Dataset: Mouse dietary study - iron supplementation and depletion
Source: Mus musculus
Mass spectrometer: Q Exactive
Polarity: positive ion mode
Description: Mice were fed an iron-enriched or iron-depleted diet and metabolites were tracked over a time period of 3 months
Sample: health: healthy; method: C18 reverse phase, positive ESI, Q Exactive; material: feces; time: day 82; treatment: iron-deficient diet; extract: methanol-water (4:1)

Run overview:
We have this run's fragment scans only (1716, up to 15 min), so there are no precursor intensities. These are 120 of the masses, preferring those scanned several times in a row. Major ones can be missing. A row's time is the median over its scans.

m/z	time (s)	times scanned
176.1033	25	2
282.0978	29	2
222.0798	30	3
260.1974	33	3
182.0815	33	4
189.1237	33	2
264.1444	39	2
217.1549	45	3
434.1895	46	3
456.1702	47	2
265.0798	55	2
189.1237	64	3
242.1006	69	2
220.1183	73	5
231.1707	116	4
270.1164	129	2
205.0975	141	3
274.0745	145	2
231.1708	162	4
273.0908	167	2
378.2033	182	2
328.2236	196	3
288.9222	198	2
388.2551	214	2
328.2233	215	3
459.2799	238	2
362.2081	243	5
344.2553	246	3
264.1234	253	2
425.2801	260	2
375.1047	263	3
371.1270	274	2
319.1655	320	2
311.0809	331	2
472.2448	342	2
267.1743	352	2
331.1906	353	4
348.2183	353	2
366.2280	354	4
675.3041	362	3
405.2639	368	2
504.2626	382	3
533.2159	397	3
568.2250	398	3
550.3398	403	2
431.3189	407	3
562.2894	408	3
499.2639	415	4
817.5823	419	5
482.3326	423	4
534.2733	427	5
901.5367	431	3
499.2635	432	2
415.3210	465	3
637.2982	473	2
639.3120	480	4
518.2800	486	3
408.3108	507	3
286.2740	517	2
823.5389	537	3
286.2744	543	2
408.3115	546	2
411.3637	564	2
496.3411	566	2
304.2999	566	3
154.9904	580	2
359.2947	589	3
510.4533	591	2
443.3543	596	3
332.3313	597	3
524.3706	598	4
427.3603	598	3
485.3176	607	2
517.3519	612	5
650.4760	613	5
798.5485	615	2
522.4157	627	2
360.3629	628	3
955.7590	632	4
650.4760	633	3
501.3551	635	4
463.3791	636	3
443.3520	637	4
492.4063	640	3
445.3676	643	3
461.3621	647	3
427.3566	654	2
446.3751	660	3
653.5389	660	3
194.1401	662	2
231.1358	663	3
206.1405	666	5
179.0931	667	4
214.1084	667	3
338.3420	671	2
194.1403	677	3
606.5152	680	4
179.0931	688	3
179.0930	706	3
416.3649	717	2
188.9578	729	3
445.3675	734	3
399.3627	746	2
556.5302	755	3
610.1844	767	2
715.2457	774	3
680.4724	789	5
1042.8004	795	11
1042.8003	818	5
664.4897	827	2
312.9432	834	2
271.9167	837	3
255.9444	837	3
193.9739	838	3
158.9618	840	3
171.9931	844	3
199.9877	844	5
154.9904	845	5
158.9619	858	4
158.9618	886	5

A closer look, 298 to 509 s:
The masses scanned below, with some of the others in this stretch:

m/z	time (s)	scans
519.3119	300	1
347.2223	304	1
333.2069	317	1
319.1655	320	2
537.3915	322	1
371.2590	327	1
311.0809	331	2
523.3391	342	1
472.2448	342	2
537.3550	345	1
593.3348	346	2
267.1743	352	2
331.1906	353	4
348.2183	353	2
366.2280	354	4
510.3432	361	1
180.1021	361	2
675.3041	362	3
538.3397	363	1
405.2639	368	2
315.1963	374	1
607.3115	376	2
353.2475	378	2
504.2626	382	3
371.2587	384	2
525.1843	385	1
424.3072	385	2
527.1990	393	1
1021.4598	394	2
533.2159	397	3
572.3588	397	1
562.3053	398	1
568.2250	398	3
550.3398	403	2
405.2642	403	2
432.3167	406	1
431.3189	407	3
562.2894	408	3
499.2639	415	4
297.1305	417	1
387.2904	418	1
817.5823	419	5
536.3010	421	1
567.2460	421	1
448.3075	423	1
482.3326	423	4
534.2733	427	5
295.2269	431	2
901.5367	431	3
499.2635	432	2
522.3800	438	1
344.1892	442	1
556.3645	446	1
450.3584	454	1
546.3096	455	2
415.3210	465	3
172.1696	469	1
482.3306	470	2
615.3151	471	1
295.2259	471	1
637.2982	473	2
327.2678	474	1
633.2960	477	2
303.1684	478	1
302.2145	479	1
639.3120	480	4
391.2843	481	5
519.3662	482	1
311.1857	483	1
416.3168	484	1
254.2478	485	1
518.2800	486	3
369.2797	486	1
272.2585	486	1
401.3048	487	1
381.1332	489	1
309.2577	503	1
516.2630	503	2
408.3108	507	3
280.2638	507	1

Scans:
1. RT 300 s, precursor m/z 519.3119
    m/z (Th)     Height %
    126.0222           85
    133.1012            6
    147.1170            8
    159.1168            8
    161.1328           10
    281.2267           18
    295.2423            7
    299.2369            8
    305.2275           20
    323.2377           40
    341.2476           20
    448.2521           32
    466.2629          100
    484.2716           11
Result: Likely formula C25H43NO7S ([M+NH4]+, ion C25H47N2O7S+).
Candidates for C25H43NO7S [M+NH4]+, with the chance of each:
  CC(CC(=O)NCCS(=O)(=O)O)C1CCC2C3C(O)C(O)C4CC(O)CCC4(C)C3CCC12C (in silico) (10%)
  CC(CC(=O)NCCS(=O)(=O)O)C1CCC2C3C(O)CC4CC(O)CCC4(C)C3CC(O)C12C (8%)
  other (82%)
Peak assignments:
  126.0222 = C2H8NO3S+
  133.1012 = C10H13+
  147.1170 = C11H15+
  159.1168 = C12H15+
  161.1328 = C12H17+
  281.2267 = C21H29+
  295.2423 = C22H31+
  341.2476 = C23H33O2+
  448.2521 = C25H38NO4S+
  466.2629 = C25H40NO5S+ (2 H2O + NH3 lost)

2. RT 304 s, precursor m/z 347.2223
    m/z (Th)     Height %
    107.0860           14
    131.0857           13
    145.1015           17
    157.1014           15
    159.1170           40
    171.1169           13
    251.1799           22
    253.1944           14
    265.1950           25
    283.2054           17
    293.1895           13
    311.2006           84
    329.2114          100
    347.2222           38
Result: The ion is C21H31O4+.
Candidates for C21H30O4 [M+H]+, with the chance of each:
  CC12CCC(O)CC1=CCC1C2CCC2(C)C1CC1OC12C(=O)CO (22%)
  CC1OC(=O)C23CCC4C(CC=C5CC(O)CCC54C)C2(O)CCC13 (6%)
  other (72%)
Peak assignments:
  107.0860 = C8H11+
  131.0857 = C10H11+
  145.1015 = C11H13+
  157.1014 = C12H13+
  159.1170 = C12H15+
  171.1169 = C13H15+
  251.1799 = C19H23+
  265.1950 = C20H25+
  283.2054 = C20H27O+ (CH2O2 + H2O lost)
  293.1895 = C21H25O+ (3 H2O lost)
  311.2006 = C21H27O2+ (2 H2O lost)
  329.2114 = C21H29O3+ (H2O lost)
  347.2222 = C21H31O4+ (precursor)

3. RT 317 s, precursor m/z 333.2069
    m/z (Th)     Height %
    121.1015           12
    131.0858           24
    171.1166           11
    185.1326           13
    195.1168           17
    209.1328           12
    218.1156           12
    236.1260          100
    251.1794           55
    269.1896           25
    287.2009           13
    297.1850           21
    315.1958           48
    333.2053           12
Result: The ion is C20H29O4+.
Peak assignments:
  121.1015 = C9H13+
  131.0858 = C10H11+
  171.1166 = C13H15+
  185.1326 = C14H17+
  251.1794 = C19H23+
  269.1896 = C19H25O+ (CH2O2 + H2O lost)
  287.2009 = C19H27O2+ (CH2O2 lost)
  297.1850 = C20H25O2+ (2 H2O lost)
  315.1958 = C20H27O3+ (H2O lost)
  333.2053 = C20H29O4+ (precursor)

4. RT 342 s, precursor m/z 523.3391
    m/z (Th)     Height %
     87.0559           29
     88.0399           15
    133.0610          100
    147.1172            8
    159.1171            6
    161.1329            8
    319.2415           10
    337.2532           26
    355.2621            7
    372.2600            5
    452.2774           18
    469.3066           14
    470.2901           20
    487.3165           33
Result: Likely formula C28H46N2O7 ([M+H]+, ion C28H47N2O7+). Likely class: Steroids and steroid derivatives.
Peak assignments:
  87.0559 = C3H7N2O+
  88.0399 = C3H6NO2+
  133.0610 = C4H9N2O3+
  147.1172 = C11H15+
  159.1171 = C12H15+
  161.1329 = C12H17+
  452.2774 = C25H40O7+•
  469.3066 = C28H41N2O4+ (3 H2O lost)
  470.2901 = C28H40NO5+ (2 H2O + NH3 lost)
  487.3165 = C28H43N2O5+ (2 H2O lost)

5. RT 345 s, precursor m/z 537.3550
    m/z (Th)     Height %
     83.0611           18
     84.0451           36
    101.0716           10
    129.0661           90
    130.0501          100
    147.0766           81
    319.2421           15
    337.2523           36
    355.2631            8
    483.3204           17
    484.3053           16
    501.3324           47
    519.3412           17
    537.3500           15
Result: Likely formula C29H48N2O7 ([M+H]+, ion C29H49N2O7+).
Peak assignments:
  83.0611 = C4H7N2+
  84.0451 = C4H6NO+
  101.0716 = C4H9N2O+
  129.0661 = C5H9N2O2+
  130.0501 = C5H8NO3+
  147.0766 = C5H11N2O3+
  355.2631 = C24H35O2+
  483.3204 = C26H45NO7+•
  484.3053 = C29H42NO5+ (2 H2O + NH3 lost)
  501.3324 = C29H45N2O5+ (2 H2O lost)
  537.3500 = C29H49N2O7+ (precursor)

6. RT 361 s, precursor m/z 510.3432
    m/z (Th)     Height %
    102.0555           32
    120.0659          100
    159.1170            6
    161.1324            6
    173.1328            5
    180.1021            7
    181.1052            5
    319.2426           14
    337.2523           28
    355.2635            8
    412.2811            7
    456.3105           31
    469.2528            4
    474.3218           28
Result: Likely formula C28H47NO7 ([M+H]+, ion C28H48NO7+).
Candidates for C28H47NO7 [M+H]+, with the chance of each:
  Thr-bMCA, CC(O)C(NC(=O)CCC(C)C1CCC2C3C(O)C(O)C4CC(O)CCC4(C)C3CCC12C)C(=O)O (in silico) (4%)
  Thr-CA, CC(O)C(NC(=O)CCC(C)C1CCC2C3C(O)CC4CC(O)CCC4(C)C3CC(O)C12C)C(=O)O (3%)
  CC(CCC(=O)NC(CCO)C(=O)O)C1CCC2C3C(O)C(O)C4CC(O)CCC4(C)C3CCC12C (in silico) (3%)
  other (90%)
Peak assignments:
  102.0555 = C4H8NO2+
  120.0659 = C4H10NO3+
  159.1170 = C12H15+
  161.1324 = C12H17+
  173.1328 = C13H17+
  180.1021 = C10H14NO2+
  456.3105 = C28H42NO4+ (3 H2O lost)
  474.3218 = C28H44NO5+ (2 H2O lost)

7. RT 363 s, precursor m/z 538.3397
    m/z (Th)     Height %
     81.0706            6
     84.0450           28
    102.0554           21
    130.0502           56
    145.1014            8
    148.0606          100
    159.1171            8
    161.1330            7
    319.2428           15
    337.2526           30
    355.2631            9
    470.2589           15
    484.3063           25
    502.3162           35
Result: Likely formula C29H47NO8 ([M+H]+, ion C29H48NO8+).
Peak assignments:
  81.0706 = C6H9+
  84.0450 = C4H6NO+
  102.0554 = C4H8NO2+
  130.0502 = C5H8NO3+
  145.1014 = C11H13+
  148.0606 = C5H10NO4+
  159.1171 = C12H15+
  161.1330 = C12H17+
  355.2631 = C24H35O2+
  484.3063 = C29H42NO5+ (3 H2O lost)
  502.3162 = C29H44NO6+ (2 H2O lost)

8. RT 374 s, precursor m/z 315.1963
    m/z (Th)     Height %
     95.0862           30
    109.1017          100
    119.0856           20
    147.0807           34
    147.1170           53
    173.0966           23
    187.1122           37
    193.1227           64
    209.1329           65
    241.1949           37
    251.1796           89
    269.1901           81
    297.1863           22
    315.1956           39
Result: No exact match. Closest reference: 7-hydroxy-1,4a-dimethyl-9-oxo-7-propan-2-yl-2,3,4,4b,5,6,10,10a-octahydrophenanthrene-1-carboxylic acid, CC(C)C1(O)C=C2C(=O)CC3C(C)(C(=O)O)CCCC3(C)C2CC1 ([M+H-H2O]+ 317.2111), shifted by -2.0157 (-H2). That gives C20H27O3+. The link is tentative.
Peak assignments:
  95.0862 = C7H11+
  109.1017 = C8H13+
  119.0856 = C9H11+
  147.0807 = C10H11O+
  147.1170 = C11H15+
  173.0966 = C12H13O+
  187.1122 = C13H15O+
  209.1329 = C16H17+
  241.1949 = C18H25+ (C2H2O3 lost)
  251.1796 = C19H23+ (CH2O2 + H2O lost)
  269.1901 = C19H25O+ (CH2O2 lost)
  297.1863 = C20H25O2+ (H2O lost)
  315.1956 = C20H27O3+ (precursor)

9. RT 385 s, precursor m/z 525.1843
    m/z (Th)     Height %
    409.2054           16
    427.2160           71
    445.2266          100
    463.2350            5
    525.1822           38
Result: Neutral losses: SO3 to 445.2266. Ranked ion formulas (unconfirmed): C31H29N2O4S+ 0.13.

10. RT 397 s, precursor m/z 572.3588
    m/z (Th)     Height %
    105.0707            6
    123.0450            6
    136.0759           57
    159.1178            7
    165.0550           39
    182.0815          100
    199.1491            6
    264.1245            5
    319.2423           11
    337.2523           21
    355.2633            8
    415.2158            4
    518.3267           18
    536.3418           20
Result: Likely formula C33H49NO7 ([M+H]+, ion C33H50NO7+). Likely class: Steroids and steroid derivatives.
Peak assignments:
  105.0707 = C8H9+
  123.0450 = C7H7O2+
  136.0759 = C8H10NO+
  159.1178 = C12H15+
  165.0550 = C9H9O3+
  182.0815 = C9H12NO3+
  199.1491 = C15H19+
  264.1245 = C14H18NO4+
  319.2423 = C24H31+
  337.2523 = C24H33O+
  355.2633 = C24H35O2+
  518.3267 = C33H44NO4+ (3 H2O lost)

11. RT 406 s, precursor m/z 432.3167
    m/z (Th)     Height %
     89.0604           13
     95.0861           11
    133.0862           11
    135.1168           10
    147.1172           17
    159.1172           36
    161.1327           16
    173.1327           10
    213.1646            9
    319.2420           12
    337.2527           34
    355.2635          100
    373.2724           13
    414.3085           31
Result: Neutral losses: H2O to 414.3085. Small ions: 173.1327 C13H17+, 161.1327 C12H17+, 159.1172 C12H15+, 147.1172 C11H15+, 135.1168 C10H15+, 133.0862 C6H13O3+, 95.0861 C7H11+, 89.0604 C4H9O2+.

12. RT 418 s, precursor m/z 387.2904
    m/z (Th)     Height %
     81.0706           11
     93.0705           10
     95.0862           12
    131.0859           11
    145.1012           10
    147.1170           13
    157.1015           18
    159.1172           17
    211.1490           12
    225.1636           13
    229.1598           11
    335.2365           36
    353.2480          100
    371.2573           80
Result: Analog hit: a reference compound | CC(CCC(=O)O)C1CCC2C3C(=O)CC4CC(=O)CCC4(C)C3CCC12C | [M+H]+ | delta -1.9793 | +CH2 -O. So [M+H]+ of C25H38O3. The formula is firmer than the structure.
Peak assignments:
  81.0706 = C6H9+
  93.0705 = C7H9+
  95.0862 = C7H11+
  131.0859 = C10H11+
  145.1012 = C11H13+
  147.1170 = C11H15+
  157.1015 = C12H13+
  159.1172 = C12H15+
  211.1490 = C16H19+
  225.1636 = C17H21+
  229.1598 = C16H21O+
  335.2365 = C24H31O+
  353.2480 = C24H33O2+

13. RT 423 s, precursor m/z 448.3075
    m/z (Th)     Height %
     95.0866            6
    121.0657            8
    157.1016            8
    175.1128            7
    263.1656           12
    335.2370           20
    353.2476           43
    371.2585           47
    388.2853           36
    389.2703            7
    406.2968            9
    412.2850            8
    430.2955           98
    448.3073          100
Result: The ion is C26H42NO5+.
Peak assignments:
  95.0866 = C7H11+
  121.0657 = C8H9O+
  157.1016 = C12H13+
  175.1128 = C12H15O+
  263.1656 = C16H23O3+
  335.2370 = C24H31O+
  353.2476 = C24H33O2+
  371.2585 = C24H35O3+ (C2H7NO2 lost)
  388.2853 = C24H38NO3+ (C2H4O2 lost)
  389.2703 = C24H37O4+ (C2H5NO lost)
  406.2968 = C24H40NO4+ (C2H2O lost)
  412.2850 = C26H38NO3+ (2 H2O lost)
  430.2955 = C26H40NO4+ (H2O lost)
  448.3073 = C26H42NO5+ (precursor)

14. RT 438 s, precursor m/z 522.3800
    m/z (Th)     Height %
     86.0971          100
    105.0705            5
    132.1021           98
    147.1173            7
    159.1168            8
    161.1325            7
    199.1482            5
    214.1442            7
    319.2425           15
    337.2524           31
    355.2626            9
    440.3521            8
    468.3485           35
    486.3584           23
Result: Likely formula C30H51NO6 ([M+H]+, ion C30H52NO6+). Likely class: Steroids and steroid derivatives.
Candidates for C30H51NO6 [M+H]+, with the chance of each:
  CC(C)CC(NC(=O)CCC(C)C1CCC2C3C(O)C(O)C4CC(O)CCC4(C)C3CCC12C)C(=O)O (in silico) (20%)
  Ile/Leu-gMCA, CCC(C)C(NC(=O)CCC(C)C1CCC2C3C(O)C(O)C4CC(O)CCC4(C)C3CCC12C)C(=O)O (in silico) (3%)
  other (77%)
Peak assignments:
  86.0971 = C5H12N+
  105.0705 = C8H9+
  132.1021 = C6H14NO2+
  147.1173 = C11H15+
  159.1168 = C12H15+
  161.1325 = C12H17+
  199.1482 = C15H19+
  214.1442 = C11H20NO3+
  440.3521 = C29H46NO2+
  468.3485 = C30H46NO3+ (3 H2O lost)
  486.3584 = C30H48NO4+ (2 H2O lost)

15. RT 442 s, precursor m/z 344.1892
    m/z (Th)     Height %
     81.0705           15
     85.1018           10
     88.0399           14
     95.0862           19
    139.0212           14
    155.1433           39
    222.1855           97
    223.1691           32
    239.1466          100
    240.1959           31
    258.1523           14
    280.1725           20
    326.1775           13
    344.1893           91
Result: Likely formula C17H29NO4S ([M+H]+, ion C17H30NO4S+).
Peak assignments:
  81.0705 = C6H9+
  85.1018 = C6H13+
  88.0399 = C3H6NO2+
  95.0862 = C7H11+
  139.0212 = C7H7OS+
  155.1433 = C10H19O+
  222.1855 = C14H24NO+
  223.1691 = C14H23O2+
  239.1466 = C14H23OS+
  240.1959 = C14H26NO2+
  258.1523 = C13H24NO2S+ (C4H6O2 lost)
  280.1725 = C16H26NOS+ (CH2O2 + H2O lost)
  344.1893 = C17H30NO4S+ (precursor)

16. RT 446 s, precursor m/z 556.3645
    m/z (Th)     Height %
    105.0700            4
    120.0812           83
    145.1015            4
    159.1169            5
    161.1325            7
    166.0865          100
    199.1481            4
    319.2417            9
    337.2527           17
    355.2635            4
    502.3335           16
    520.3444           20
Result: Phe-CA, CC(CCC(=O)NC(Cc1ccccc1)C(=O)O)C1CCC2C3C(O)CC4CC(O)CCC4(C)C3CC(O)C12C or a close isomer (C33H49NO6, [M+H]+).
Peak assignments:
  105.0700 = C8H9+
  120.0812 = C8H10N+
  145.1015 = C11H13+
  159.1169 = C12H15+
  161.1325 = C12H17+
  166.0865 = C9H12NO2+
  199.1481 = C15H19+
  319.2417 = C24H31+
  337.2527 = C24H33O+
  355.2635 = C24H35O2+
  502.3335 = C33H44NO3+ (3 H2O lost)
  520.3444 = C33H46NO4+ (2 H2O lost)

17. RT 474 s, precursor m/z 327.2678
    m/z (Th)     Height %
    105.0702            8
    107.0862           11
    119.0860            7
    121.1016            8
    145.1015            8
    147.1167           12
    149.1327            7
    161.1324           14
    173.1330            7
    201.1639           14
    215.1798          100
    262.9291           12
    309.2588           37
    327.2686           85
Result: The ion is C23H35O+. May be an in-source fragment.
Peak assignments:
  105.0702 = C8H9+
  107.0862 = C8H11+
  119.0860 = C9H11+
  121.1016 = C9H13+
  145.1015 = C11H13+
  147.1167 = C11H15+
  149.1327 = C11H17+
  161.1324 = C12H17+
  173.1330 = C13H17+
  201.1639 = C15H21+
  215.1798 = C16H23+
  309.2588 = C23H33+ (H2O lost)
  327.2686 = C23H35O+ (precursor)

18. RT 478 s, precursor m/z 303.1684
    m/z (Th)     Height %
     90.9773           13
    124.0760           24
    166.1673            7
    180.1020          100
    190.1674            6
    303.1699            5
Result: Best ion formula, uncertain: C17H23N2O3+.
Peak assignments:
  124.0760 = C7H10NO+
  180.1020 = C10H14NO2+
  303.1699 = C17H23N2O3+ (precursor)

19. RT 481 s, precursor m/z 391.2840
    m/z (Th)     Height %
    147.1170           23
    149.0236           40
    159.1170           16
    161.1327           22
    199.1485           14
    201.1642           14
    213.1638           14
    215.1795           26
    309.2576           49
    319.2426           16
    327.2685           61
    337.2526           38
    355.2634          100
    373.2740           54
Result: [M+H]+ of C24H38O4; best candidate, uncertain: 12-Ketolithocholic acid, CC(CCC(=O)O)C1CCC2C3CCC4CC(O)CCC4(C)C3CC(=O)C12C. Likely class: Steroids and steroid derivatives.
Candidates for C24H38O4 [M+H]+, with the chance of each:
  12-Ketolithocholic acid, CC(CCC(=O)O)C1CCC2C3CCC4CC(O)CCC4(C)C3CC(=O)C12C (57%)
  CC(CCC(=O)O)C1CCC2C3CCC4CCCCC4(C)C3C(=O)C(O)C12C (7%)
  3beta-Hydroxy-11-oxo-5beta-cholan-24-oic Acid, CC(CCC(=O)O)C1CCC2C3CCC4CC(O)CCC4(C)C3C(=O)CC12C (4%)
  3a,7k-chenodeoxy-cholic-acid, CC(CCC(=O)O)C1CCC2C3C(=O)CC4CC(O)CCC4(C)C3CCC12C (4%)
  7beta-Hydroxy-12-oxo-5beta-cholan-24-oic Acid, CC(CCC(=O)O)C1CCC2C3C(O)CC4CCCCC4(C)C3CC(=O)C12C (4%)
  other (24%)
Peak assignments:
  147.1170 = C11H15+
  149.0236 = C8H5O3+
  159.1170 = C12H15+
  161.1327 = C12H17+
  199.1485 = C15H19+
  201.1642 = C15H21+
  213.1638 = C16H21+
  215.1795 = C16H23+
  309.2576 = C23H33+
  319.2426 = C24H31+
  327.2685 = C23H35O+ (CH2O2 + H2O lost)
  337.2526 = C24H33O+ (3 H2O lost)
  355.2634 = C24H35O2+ (2 H2O lost)
  373.2740 = C24H37O3+ (H2O lost)

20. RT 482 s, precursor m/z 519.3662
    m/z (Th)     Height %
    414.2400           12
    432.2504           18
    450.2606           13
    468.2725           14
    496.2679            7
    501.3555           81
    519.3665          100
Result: Best ion formula, uncertain: C29H52NaO6+.
Candidates for C29H52O6 [M+Na]+, with the chance of each:
  CCC(CCC(C)C1C(O)C(O)C2C1(C)CCC1C3(C)CCC(O)CC3C(O)CC12O)C(C)CO (36%)
  other (64%)
Peak assignments:
  501.3555 = C29H50NaO5+ (H2O lost)
  519.3665 = C29H52NaO6+ (precursor)

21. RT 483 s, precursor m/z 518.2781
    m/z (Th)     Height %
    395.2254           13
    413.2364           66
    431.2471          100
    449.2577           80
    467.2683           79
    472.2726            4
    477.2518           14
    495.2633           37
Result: Ranked ion formulas (unconfirmed): C25H44NO8S+ 0.62; C27H41N3O5P+ 0.09. The first would be C25H43NO8S as [M+H]+. If C25H44NO8S+: fragment formulas: 477.2518 C23H41O8S+, 472.2726 C24H42NO6S+, 449.2577 C22H41O7S+, 431.2471 C22H39O6S+, 413.2364 C22H37O5S+, 395.2254 C22H35O4S+.

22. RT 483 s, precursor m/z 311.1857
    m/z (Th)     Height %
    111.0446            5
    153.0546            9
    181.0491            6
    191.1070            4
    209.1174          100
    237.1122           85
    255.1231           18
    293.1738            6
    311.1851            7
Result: Likely formula C17H26O5 ([M+H]+, ion C17H27O5+).
Peak assignments:
  111.0446 = C6H7O2+
  153.0546 = C8H9O3+
  181.0491 = C9H9O4+
  191.1070 = C12H15O2+
  209.1174 = C12H17O3+
  237.1122 = C13H17O4+ (C4H10O lost)
  255.1231 = C13H19O5+ (C4H8 lost)
  311.1851 = C17H27O5+ (precursor)

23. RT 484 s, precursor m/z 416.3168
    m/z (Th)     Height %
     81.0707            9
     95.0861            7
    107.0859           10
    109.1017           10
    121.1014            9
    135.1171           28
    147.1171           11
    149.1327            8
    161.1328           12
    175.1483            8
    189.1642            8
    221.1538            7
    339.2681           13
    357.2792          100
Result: The ion is C26H42NO3+.
Peak assignments:
  81.0707 = C6H9+
  95.0861 = C7H11+
  107.0859 = C8H11+
  109.1017 = C8H13+
  121.1014 = C9H13+
  135.1171 = C10H15+
  147.1171 = C11H15+
  149.1327 = C11H17+
  161.1328 = C12H17+
  175.1483 = C13H19+
  189.1642 = C14H21+
  221.1538 = C14H21O2+
  339.2681 = C24H35O+ (C2H7NO2 lost)
  357.2792 = C24H37O2+ (C2H5NO lost)

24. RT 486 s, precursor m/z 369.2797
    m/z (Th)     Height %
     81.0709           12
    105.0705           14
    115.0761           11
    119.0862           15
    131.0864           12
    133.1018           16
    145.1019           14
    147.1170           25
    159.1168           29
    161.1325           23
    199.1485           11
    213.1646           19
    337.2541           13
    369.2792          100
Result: Likely formula C25H40O4 ([M+H-2H2O]+, ion C25H37O2+). Likely class: Steroids and steroid derivatives.
Peak assignments:
  81.0709 = C6H9+
  105.0705 = C8H9+
  115.0761 = C6H11O2+
  119.0862 = C9H11+
  131.0864 = C10H11+
  133.1018 = C10H13+
  145.1019 = C11H13+
  147.1170 = C11H15+
  159.1168 = C12H15+
  161.1325 = C12H17+
  199.1485 = C15H19+
  213.1646 = C16H21+
  337.2541 = C24H33O+ (CH4O lost)
  369.2792 = C25H37O2+ (precursor)

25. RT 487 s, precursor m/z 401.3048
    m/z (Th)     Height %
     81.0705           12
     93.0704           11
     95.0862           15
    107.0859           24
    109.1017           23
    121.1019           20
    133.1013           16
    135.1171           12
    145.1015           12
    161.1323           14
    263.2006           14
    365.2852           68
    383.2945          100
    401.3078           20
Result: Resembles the [M+H-2H2O]+ spectrum of Muricholic acid (CC(CCC(=O)O)C1CCC2C3C(O)C(O)C4CC(O)CCC4(C)C3CCC12C, m/z 373.2737); the precursor differs by +C2H4. That gives C26H41O3+. The formula is firmer than the structure.
Peak assignments:
  81.0705 = C6H9+
  93.0704 = C7H9+
  95.0862 = C7H11+
  107.0859 = C8H11+
  109.1017 = C8H13+
  121.1019 = C9H13+
  133.1013 = C10H13+
  135.1171 = C10H15+
  145.1015 = C11H13+
  161.1323 = C12H17+
  365.2852 = C26H37O+ (2 H2O lost)
  383.2945 = C26H39O2+ (H2O lost)
  401.3078 = C26H41O3+ (precursor)

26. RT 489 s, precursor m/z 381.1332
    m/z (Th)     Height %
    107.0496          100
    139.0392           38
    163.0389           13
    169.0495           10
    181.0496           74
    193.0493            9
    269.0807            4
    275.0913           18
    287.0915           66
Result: Likely formula C22H20O6 ([M+H]+, ion C22H21O6+). Likely class: Diarylheptanoids.
Candidates for C22H20O6 [M+H]+, with the chance of each:
  O=C(CCc1ccc(O)cc1)c1c(O)cc(O)c(Cc2ccccc2O)c1O (in silico) (17%)
  CC(=O)c1c(O)c(Cc2ccccc2O)c(O)c(Cc2ccccc2O)c1O (4%)
  other (79%)
Peak assignments:
  107.0496 = C7H7O+
  139.0392 = C7H7O3+
  163.0389 = C9H7O3+
  169.0495 = C8H9O4+
  181.0496 = C9H9O4+
  193.0493 = C10H9O4+
  269.0807 = C16H13O4+
  275.0913 = C15H15O5+
  287.0915 = C16H15O5+ (C6H6O lost)

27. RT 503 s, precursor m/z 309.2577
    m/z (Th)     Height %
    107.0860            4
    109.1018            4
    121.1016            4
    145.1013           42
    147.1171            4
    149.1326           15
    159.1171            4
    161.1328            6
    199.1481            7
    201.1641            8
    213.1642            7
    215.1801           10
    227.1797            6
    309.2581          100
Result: The ion is C23H33+. May be an in-source fragment.
Peak assignments:
  107.0860 = C8H11+
  109.1018 = C8H13+
  121.1016 = C9H13+
  145.1013 = C11H13+
  147.1171 = C11H15+
  149.1326 = C11H17+
  159.1171 = C12H15+
  161.1328 = C12H17+
  199.1481 = C15H19+
  201.1641 = C15H21+
  213.1642 = C16H21+ (C7H12 lost)
  215.1801 = C16H23+ (C7H10 lost)
  227.1797 = C17H23+ (C6H10 lost)
  309.2581 = C23H33+ (precursor)

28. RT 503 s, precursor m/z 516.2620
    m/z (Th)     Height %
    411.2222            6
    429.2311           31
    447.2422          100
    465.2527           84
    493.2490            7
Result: Ranked ion formulas (unconfirmed): C32H35N3NaO2+ 0.11.

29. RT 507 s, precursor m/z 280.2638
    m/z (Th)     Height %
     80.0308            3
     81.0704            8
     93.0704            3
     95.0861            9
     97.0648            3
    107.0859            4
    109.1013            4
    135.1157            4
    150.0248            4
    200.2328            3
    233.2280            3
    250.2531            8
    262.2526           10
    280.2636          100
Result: The ion is C18H34NO+.
Peak assignments:
  81.0704 = C6H9+
  93.0704 = C7H9+
  95.0861 = C7H11+
  97.0648 = C6H9O+
  107.0859 = C8H11+
  109.1013 = C8H13+
  233.2280 = C17H29+ (CH5NO lost)
  250.2531 = C17H32N+ (CH2O lost)
  262.2526 = C18H32N+ (H2O lost)
  280.2636 = C18H34NO+ (precursor)

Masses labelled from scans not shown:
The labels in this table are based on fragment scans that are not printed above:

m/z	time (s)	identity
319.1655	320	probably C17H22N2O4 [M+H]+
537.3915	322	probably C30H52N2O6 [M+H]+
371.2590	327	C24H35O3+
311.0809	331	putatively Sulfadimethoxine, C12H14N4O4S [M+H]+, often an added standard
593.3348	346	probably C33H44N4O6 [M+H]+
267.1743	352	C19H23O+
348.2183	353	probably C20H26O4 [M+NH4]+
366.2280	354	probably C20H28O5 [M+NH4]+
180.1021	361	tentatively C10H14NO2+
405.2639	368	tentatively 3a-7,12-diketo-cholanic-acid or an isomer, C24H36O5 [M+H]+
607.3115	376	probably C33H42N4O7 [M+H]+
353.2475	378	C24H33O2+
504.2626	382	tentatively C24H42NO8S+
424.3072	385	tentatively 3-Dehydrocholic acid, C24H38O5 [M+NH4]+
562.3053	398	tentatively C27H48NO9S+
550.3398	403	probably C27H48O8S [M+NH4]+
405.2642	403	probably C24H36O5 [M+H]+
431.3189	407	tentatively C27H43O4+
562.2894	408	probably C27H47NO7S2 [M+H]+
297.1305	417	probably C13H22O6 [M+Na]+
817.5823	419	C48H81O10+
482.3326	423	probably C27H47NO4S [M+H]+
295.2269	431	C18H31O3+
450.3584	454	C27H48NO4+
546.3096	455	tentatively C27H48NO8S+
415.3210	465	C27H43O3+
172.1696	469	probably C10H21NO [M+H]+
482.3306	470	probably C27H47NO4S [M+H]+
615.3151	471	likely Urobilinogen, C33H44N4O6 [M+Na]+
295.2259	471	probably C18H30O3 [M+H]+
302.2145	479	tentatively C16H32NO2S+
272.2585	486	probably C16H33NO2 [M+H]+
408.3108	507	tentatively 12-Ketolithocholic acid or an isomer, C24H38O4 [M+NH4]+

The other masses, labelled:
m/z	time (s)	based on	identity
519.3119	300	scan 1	probably C25H43NO7S [M+NH4]+
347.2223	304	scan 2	C21H31O4+
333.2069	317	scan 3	C20H29O4+
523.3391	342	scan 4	probably C28H46N2O7 [M+H]+
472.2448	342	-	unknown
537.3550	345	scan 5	probably C29H48N2O7 [M+H]+
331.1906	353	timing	probably [M+H-H2O]+ of the molecule that gives 366.2280 (C20H28O5)
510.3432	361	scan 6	probably C28H47NO7 [M+H]+
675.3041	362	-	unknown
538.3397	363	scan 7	probably C29H47NO8 [M+H]+
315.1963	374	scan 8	C20H27O3+
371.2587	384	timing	probably [M+H-2H2O]+ of the molecule that gives 424.3072 (tentatively 3-Dehydrocholic acid)
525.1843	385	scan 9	unknown
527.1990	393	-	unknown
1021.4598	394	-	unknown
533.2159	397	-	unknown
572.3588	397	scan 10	probably C33H49NO7 [M+H]+
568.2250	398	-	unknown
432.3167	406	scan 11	unknown
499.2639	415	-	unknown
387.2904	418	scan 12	probably C25H38O3 [M+H]+
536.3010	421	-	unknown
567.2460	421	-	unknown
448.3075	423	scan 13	C26H42NO5+
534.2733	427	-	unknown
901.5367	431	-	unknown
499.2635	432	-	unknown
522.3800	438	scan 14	probably C30H51NO6 [M+H]+
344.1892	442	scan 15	probably C17H29NO4S [M+H]+
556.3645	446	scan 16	Phe-CA or an isomer, C33H49NO6 [M+H]+
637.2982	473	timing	probably [M+2Na-H]+ of the molecule that gives 615.3151 (likely Urobilinogen)
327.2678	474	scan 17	C23H35O+
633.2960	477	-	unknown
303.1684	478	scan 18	tentatively C17H23N2O3+
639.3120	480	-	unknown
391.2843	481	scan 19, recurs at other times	tentatively 12-Ketolithocholic acid, C24H38O4 [M+H]+ (perhaps background, or a peak's tail)
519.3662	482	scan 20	tentatively C29H52NaO6+
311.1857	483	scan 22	probably C17H26O5 [M+H]+
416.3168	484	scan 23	C26H42NO3+
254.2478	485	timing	probably [M+H-H2O]+ of the molecule that gives 272.2585 (C16H33NO2)
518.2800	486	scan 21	unknown
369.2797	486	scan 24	probably C25H40O4 [M+H-2H2O]+
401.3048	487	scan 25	C26H41O3+
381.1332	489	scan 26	probably C22H20O6 [M+H]+
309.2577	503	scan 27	probably C23H33+
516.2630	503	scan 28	unknown
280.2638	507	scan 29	C18H34NO+

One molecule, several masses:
- At 354 s, 2 masses probably come from one molecule, C20H28O5: 366.2280 [M+NH4]+ and 331.1906 [M+H-H2O]+.
- At 385 s, 2 masses probably come from one molecule, tentatively 3-Dehydrocholic acid (C24H38O5): 424.3072 [M+NH4]+ and 371.2587 [M+H-2H2O]+.
- At 471 s, 2 masses probably come from one molecule, likely Urobilinogen (C33H44N4O6): 615.3151 [M+Na]+ and 637.2982 [M+2Na-H]+.
- At 486 s, 2 masses probably come from one molecule, C16H33NO2: 272.2585 [M+H]+ and 254.2478 [M+H-H2O]+.